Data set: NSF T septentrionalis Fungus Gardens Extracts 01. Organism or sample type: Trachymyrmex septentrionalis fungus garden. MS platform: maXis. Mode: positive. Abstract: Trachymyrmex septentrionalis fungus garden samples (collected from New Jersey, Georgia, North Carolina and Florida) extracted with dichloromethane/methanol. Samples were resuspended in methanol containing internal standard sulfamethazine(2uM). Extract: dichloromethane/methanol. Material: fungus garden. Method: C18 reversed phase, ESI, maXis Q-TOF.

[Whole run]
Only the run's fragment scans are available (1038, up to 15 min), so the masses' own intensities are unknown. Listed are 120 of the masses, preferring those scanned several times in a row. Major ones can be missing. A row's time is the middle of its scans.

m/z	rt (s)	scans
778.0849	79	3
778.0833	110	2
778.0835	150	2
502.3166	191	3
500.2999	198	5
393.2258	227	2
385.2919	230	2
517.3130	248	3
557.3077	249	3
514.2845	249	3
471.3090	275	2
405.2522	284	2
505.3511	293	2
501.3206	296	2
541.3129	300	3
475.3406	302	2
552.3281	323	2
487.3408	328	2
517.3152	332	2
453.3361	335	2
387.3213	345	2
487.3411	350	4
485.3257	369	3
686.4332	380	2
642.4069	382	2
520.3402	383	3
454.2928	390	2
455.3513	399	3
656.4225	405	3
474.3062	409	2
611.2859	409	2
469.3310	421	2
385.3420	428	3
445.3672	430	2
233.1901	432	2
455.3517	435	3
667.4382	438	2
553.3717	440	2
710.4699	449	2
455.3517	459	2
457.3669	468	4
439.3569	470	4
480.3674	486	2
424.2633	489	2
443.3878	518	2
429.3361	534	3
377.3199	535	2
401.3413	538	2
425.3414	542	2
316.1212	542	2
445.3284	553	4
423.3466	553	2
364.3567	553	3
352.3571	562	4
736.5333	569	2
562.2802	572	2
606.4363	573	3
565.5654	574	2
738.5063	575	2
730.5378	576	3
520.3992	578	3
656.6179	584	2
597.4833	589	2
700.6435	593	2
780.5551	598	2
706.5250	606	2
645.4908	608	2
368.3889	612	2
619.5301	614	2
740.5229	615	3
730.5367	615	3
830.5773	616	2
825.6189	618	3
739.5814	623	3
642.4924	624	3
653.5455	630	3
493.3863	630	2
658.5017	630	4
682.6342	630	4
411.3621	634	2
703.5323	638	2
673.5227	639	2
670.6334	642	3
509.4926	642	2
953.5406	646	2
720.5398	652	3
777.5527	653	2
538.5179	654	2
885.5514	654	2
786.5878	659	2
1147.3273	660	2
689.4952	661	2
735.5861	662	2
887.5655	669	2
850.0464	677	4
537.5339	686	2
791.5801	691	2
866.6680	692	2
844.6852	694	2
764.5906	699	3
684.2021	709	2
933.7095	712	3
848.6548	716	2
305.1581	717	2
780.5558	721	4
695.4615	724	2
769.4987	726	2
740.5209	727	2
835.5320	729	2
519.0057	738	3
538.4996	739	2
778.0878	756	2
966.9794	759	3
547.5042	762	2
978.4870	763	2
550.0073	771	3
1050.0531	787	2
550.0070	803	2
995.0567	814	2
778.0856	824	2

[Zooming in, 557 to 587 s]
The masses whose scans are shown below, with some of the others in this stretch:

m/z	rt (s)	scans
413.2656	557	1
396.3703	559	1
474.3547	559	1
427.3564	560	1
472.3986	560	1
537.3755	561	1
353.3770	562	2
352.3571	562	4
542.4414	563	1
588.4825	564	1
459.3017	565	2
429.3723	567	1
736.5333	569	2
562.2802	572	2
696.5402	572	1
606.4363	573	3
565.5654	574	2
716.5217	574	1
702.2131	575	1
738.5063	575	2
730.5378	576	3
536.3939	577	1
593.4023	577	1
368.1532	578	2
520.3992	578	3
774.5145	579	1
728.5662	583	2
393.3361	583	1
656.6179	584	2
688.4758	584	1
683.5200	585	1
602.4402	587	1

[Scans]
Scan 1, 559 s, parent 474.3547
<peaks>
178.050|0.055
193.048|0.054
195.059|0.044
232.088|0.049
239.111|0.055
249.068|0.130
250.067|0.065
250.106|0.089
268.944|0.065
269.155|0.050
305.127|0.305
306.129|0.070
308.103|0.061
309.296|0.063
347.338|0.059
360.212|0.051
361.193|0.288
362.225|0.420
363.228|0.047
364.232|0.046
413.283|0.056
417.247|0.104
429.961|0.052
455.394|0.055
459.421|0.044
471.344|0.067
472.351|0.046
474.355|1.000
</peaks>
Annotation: Best ion formula, uncertain: C29H48NO4+. A better scan would help confirm this.

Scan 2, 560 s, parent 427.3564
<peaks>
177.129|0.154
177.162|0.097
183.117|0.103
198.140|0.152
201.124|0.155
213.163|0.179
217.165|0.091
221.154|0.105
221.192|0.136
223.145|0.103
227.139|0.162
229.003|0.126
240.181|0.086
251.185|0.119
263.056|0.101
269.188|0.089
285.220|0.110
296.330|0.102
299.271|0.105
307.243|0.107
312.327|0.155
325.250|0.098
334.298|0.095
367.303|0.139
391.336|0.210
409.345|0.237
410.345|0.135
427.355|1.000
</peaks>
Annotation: Ion formula C29H47O2+; adduct and structure open.

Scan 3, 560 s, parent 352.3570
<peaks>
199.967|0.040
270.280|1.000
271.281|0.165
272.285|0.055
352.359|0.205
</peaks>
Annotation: C23H46NO+; most likely C23H45NO as [M+H]+. No structure assigned.
Fragment ions: 270.280 = C17H36NO+ (loss of C6H10); 352.359 = C23H46NO+ precursor
Ranked candidates for C23H45NO [M+H]+: N-cyclohexylheptadecanamide, CCCCCCCCCCCCCCCCC(=O)NC1CCCCC1 25%; CCCCCCCCCCCCCCCC(=O)N(C)C1CCCCC1 (in silico) 4%; none of these 71%

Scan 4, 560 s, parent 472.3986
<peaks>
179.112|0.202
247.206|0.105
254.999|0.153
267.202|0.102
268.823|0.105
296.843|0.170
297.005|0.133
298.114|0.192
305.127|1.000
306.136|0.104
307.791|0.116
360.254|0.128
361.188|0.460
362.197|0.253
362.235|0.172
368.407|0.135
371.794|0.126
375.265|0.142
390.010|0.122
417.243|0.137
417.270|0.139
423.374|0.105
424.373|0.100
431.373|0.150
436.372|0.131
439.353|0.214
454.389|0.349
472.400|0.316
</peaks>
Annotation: Best ion formula, uncertain: C27H54NO5+. A better scan would help confirm this. Some main peaks are unassigned, so the spectrum may be mixed.

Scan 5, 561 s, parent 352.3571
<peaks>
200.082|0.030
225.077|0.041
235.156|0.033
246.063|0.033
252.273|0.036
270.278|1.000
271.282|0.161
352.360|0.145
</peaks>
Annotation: C23H46NO+; most likely C23H45NO as [M+H]+. No structure assigned.
Fragment ions: 270.278 = C17H36NO+ (loss of C6H10); 352.360 = C23H46NO+ precursor
Ranked candidates for C23H45NO [M+H]+: N-cyclohexylheptadecanamide, CCCCCCCCCCCCCCCCC(=O)NC1CCCCC1 25%; CCCCCCCCCCCCCCCC(=O)N(C)C1CCCCC1 (in silico) 4%; none of these 71%

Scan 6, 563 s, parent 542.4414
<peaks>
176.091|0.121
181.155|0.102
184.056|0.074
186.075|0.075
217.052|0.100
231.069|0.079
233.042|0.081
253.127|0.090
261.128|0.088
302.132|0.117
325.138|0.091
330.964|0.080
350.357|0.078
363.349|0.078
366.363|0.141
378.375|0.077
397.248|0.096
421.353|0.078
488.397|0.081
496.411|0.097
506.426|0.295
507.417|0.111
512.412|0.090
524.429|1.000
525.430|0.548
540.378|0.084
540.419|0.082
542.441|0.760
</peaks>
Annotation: Best ion formula, uncertain: C31H60NO6+.

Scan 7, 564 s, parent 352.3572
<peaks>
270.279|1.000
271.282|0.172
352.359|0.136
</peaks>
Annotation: C23H46NO+; most likely C23H45NO as [M+H]+. No structure assigned.
Fragment ions: 270.279 = C17H36NO+ (loss of C6H10); 352.359 = C23H46NO+ precursor
Ranked candidates for C23H45NO [M+H]+: N-cyclohexylheptadecanamide, CCCCCCCCCCCCCCCCC(=O)NC1CCCCC1 25%; CCCCCCCCCCCCCCCC(=O)N(C)C1CCCCC1 (in silico) 4%; none of these 71%

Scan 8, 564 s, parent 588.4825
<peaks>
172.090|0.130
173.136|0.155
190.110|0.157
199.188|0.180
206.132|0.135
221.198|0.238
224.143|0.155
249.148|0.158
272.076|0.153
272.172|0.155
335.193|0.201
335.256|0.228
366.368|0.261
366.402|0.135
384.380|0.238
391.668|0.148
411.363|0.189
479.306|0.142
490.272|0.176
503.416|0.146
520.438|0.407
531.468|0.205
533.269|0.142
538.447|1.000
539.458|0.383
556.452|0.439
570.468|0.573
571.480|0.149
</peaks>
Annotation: Best ion formula, uncertain: C33H66NO7+.

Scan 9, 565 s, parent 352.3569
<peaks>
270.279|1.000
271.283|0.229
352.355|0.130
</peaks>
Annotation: C23H46NO+; most likely C23H45NO as [M+H]+. No structure assigned.
Fragment ions: 270.279 = C17H36NO+ (loss of C6H10); 352.355 = C23H46NO+ precursor
Ranked candidates for C23H45NO [M+H]+: N-cyclohexylheptadecanamide, CCCCCCCCCCCCCCCCC(=O)NC1CCCCC1 25%; CCCCCCCCCCCCCCCC(=O)N(C)C1CCCCC1 (in silico) 4%; none of these 71%

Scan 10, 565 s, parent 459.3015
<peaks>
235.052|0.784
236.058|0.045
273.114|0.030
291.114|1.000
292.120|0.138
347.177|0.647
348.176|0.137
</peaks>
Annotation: C28H44O3P+; most likely C28H43O3P as [M+H]+. No structure assigned. Likely class: Benzene and substituted derivatives.
Fragment ions: 235.052 = C12H12O3P+; 291.114 = C16H20O3P+; 347.177 = C20H28O3P+
Ranked candidates for C28H43O3P [M+H]+: bis(2,4-ditert-butylphenyl) hydrogen phosphite, CC(C)(C)c1ccc(OP(O)Oc2ccc(C(C)(C)C)cc2C(C)(C)C)c(C(C)(C)C)c1 49%; bis(3,5-ditert-butylphenyl) hydrogen phosphite, CC(C)(C)c1cc(OP(O)Oc2cc(C(C)(C)C)cc(C(C)(C)C)c2)cc(C(C)(C)C)c1 3%; bis(3,4-ditert-butylphenyl) hydrogen phosphite, CC(C)(C)c1ccc(OP(O)Oc2ccc(C(C)(C)C)c(C(C)(C)C)c2)cc1C(C)(C)C 3%; none of these 45%

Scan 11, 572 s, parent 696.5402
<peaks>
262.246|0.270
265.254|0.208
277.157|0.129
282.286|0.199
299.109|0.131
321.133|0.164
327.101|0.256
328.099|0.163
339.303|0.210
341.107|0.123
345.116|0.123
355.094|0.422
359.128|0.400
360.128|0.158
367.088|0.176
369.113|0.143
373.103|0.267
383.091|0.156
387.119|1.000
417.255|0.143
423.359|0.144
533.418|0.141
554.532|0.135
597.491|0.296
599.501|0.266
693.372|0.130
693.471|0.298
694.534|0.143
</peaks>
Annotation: Best ion formula, uncertain: C40H74NO8+. A better scan would help confirm this.

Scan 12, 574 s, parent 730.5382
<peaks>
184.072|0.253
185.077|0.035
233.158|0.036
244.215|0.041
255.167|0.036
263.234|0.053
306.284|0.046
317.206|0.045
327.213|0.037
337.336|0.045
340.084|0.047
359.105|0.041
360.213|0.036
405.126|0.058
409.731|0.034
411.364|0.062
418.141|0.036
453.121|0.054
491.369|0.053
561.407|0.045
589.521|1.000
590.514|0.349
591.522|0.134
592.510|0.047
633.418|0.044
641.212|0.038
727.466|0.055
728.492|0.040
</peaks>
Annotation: Ion formula C40H77NO8P+; adduct and structure open. Likely class: Glycerophospholipids.
Fragment ions: 184.072 = C5H15NO4P+; 589.521 = C38H69O4+; 590.514 = C37H68NO4+

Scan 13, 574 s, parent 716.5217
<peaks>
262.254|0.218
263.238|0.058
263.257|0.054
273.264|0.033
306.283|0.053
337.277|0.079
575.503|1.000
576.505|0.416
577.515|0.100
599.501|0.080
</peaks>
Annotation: [M+H]+ of PE 34:2, C39H74NO8P (rule-based lipid annotation). Sum composition; the individual chains are not resolved.
Fragment ions: 263.238 = C18H31O+; 575.503 = C37H67O4+

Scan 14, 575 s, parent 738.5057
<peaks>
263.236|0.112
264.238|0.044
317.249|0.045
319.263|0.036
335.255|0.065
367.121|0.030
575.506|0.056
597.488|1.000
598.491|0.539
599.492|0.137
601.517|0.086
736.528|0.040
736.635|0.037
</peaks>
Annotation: Comes out with scan 13, and the two masses fit one molecule, C39H74NO8P, as [M+H]+ there and [M+Na]+ here. From this scan alone: PE 36:5, C41H72NO8P, [M+H]+; phosphatidylethanolamine by its class-specific fragments.
Fragment ions: 263.236 = C18H31O+; 597.488 = C39H65O4+; 601.517 = C39H69O4+

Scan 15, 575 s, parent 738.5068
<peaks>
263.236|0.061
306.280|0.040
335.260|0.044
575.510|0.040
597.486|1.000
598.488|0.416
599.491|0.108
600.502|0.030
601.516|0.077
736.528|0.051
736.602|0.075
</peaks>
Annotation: Appears at about the same time as scan 13, and together they fit one molecule, C39H74NO8P, as [M+H]+ there and [M+Na]+ here. Going by this scan only: phosphatidylethanolamine; PE 36:5; C41H72NO8P; [M+H]+.
Fragment ions: 263.236 = C18H31O+; 597.486 = C39H65O4+; 601.516 = C39H69O4+

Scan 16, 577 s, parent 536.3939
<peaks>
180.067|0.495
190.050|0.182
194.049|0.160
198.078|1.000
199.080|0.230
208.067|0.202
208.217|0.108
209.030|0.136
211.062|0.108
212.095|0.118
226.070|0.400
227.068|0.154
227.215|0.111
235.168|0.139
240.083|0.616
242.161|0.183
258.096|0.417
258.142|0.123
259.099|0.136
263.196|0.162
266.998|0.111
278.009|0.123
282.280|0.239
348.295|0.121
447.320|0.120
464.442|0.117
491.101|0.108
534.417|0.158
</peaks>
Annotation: Best ion formula, uncertain: C31H54NO6+. A better scan would help confirm this.

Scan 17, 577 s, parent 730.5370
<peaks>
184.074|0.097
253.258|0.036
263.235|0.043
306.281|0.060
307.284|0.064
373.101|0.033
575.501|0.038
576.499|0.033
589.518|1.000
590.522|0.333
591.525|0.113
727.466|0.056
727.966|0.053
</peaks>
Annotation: Ion formula C40H77NO8P+; adduct and structure open. Likely class: Glycerophospholipids.
Fragment ions: 589.518 = C38H69O4+

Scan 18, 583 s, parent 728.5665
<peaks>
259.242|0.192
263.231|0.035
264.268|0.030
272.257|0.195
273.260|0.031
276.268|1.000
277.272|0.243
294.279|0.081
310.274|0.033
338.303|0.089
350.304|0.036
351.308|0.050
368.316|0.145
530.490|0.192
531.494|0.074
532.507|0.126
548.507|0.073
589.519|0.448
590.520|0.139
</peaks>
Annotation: C41H78NO9+; most likely C41H77NO9 as [M+H]+. No structure assigned. Likely class: Sphingolipids.
Fragment ions: 259.242 = C19H31+; 272.257 = C16H34NO2+; 276.268 = C19H34N+; 294.279 = C19H36NO+; 368.316 = C22H42NO3+; 532.507 = C35H66NO2+; 589.519 = C38H69O4+

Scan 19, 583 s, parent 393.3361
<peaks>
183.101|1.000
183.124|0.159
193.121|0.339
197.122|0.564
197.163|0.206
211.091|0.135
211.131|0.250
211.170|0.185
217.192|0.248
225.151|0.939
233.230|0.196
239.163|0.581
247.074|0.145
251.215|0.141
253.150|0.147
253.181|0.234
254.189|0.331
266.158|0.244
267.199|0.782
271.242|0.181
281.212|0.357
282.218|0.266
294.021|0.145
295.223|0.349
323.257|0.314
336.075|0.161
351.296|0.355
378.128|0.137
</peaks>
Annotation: Best ion formula, uncertain: C25H45O3+. Some main peaks are unassigned, so the spectrum may be mixed.

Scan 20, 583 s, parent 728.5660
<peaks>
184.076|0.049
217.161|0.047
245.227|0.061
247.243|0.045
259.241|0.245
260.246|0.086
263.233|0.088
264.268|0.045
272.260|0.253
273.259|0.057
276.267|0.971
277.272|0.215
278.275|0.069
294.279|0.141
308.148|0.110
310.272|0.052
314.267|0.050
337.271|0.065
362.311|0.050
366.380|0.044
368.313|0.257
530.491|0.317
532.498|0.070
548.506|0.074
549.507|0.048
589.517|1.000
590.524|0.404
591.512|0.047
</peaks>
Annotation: C41H78NO9+; most likely C41H77NO9 as [M+H]+. No structure assigned. Likely class: Sphingolipids.
Fragment ions: 184.076 = C12H10NO+; 245.227 = C18H29+; 247.243 = C18H31+; 259.241 = C19H31+; 264.268 = C18H34N+; 276.267 = C19H34N+; 294.279 = C19H36NO+; 308.148 = C16H22NO5+; 548.506 = C35H66NO3+; 589.517 = C38H69O4+; 590.524 = C38H70O4+•

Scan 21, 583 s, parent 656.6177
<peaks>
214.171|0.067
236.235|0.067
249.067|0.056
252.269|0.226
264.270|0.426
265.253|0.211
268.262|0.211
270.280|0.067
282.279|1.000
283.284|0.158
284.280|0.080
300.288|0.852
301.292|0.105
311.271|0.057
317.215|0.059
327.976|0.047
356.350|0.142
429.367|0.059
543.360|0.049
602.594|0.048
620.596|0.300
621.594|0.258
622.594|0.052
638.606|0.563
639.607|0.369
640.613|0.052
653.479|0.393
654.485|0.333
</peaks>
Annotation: C40H82NO5+; most likely C40H81NO5 as [M+H]+. No structure assigned. Likely class: Sphingolipids.
Fragment ions: 252.269 = C17H34N+; 265.253 = C18H33O+; 270.280 = C17H36NO+; 282.279 = C18H36NO+; 300.288 = C18H38NO2+; 356.350 = C22H46NO2+; 620.596 = C40H78NO3+ (loss of 2 H2O); 638.606 = C40H80NO4+ (loss of H2O)

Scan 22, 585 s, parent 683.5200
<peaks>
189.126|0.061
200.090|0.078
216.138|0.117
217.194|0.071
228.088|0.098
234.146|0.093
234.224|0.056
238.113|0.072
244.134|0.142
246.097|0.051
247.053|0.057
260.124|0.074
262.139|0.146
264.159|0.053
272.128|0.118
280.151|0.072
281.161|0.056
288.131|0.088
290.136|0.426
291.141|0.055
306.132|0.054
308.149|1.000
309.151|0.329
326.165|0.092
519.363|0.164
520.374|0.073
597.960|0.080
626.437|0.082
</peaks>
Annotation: Best ion formula, uncertain: C38H71N2O8+. This ion alone may not settle the call.
Fragment ions: 189.126 = C13H17O+; 216.138 = C14H18NO+; 217.194 = C16H25+; 244.134 = C15H18NO2+; 246.097 = C10H16NO6+; 264.159 = C15H22NO3+; 272.128 = C16H18NO3+; 306.132 = C16H20NO5+; 308.149 = C16H22NO5+; 519.363 = C26H51N2O8+

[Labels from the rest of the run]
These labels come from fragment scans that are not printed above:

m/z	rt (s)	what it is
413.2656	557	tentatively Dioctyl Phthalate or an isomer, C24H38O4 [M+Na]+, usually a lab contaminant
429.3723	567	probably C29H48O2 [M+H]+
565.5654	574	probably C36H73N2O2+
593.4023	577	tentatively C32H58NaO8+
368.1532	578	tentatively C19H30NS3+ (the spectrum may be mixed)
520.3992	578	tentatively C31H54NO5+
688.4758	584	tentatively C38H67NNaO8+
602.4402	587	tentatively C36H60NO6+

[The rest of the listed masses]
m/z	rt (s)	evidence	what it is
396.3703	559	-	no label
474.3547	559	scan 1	tentatively C29H48NO4+
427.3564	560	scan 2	probably C29H47O2+
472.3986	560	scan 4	tentatively C27H54NO5+ (the spectrum may be mixed)
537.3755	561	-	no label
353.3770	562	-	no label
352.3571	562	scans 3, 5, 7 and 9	probably C23H45NO [M+H]+
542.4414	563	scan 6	tentatively C31H60NO6+
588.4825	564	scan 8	tentatively C33H66NO7+
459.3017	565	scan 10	probably C28H43O3P [M+H]+
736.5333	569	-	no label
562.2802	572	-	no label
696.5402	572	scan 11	tentatively C40H74NO8+
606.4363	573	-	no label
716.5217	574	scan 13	PE 34:2, C39H74NO8P [M+H]+
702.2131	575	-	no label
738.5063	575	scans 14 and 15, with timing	PE 36:5, C41H72NO8P [M+H]+, though it may just be [M+Na]+ of the molecule that gives 716.5217 (PE 34:2)
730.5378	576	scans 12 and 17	C40H77NO8P+
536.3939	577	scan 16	tentatively C31H54NO6+
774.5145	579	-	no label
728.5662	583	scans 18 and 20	probably C41H77NO9 [M+H]+
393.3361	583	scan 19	tentatively C25H45O3+ (the spectrum may be mixed)
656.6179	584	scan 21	probably C40H81NO5 [M+H]+
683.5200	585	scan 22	tentatively C38H71N2O8+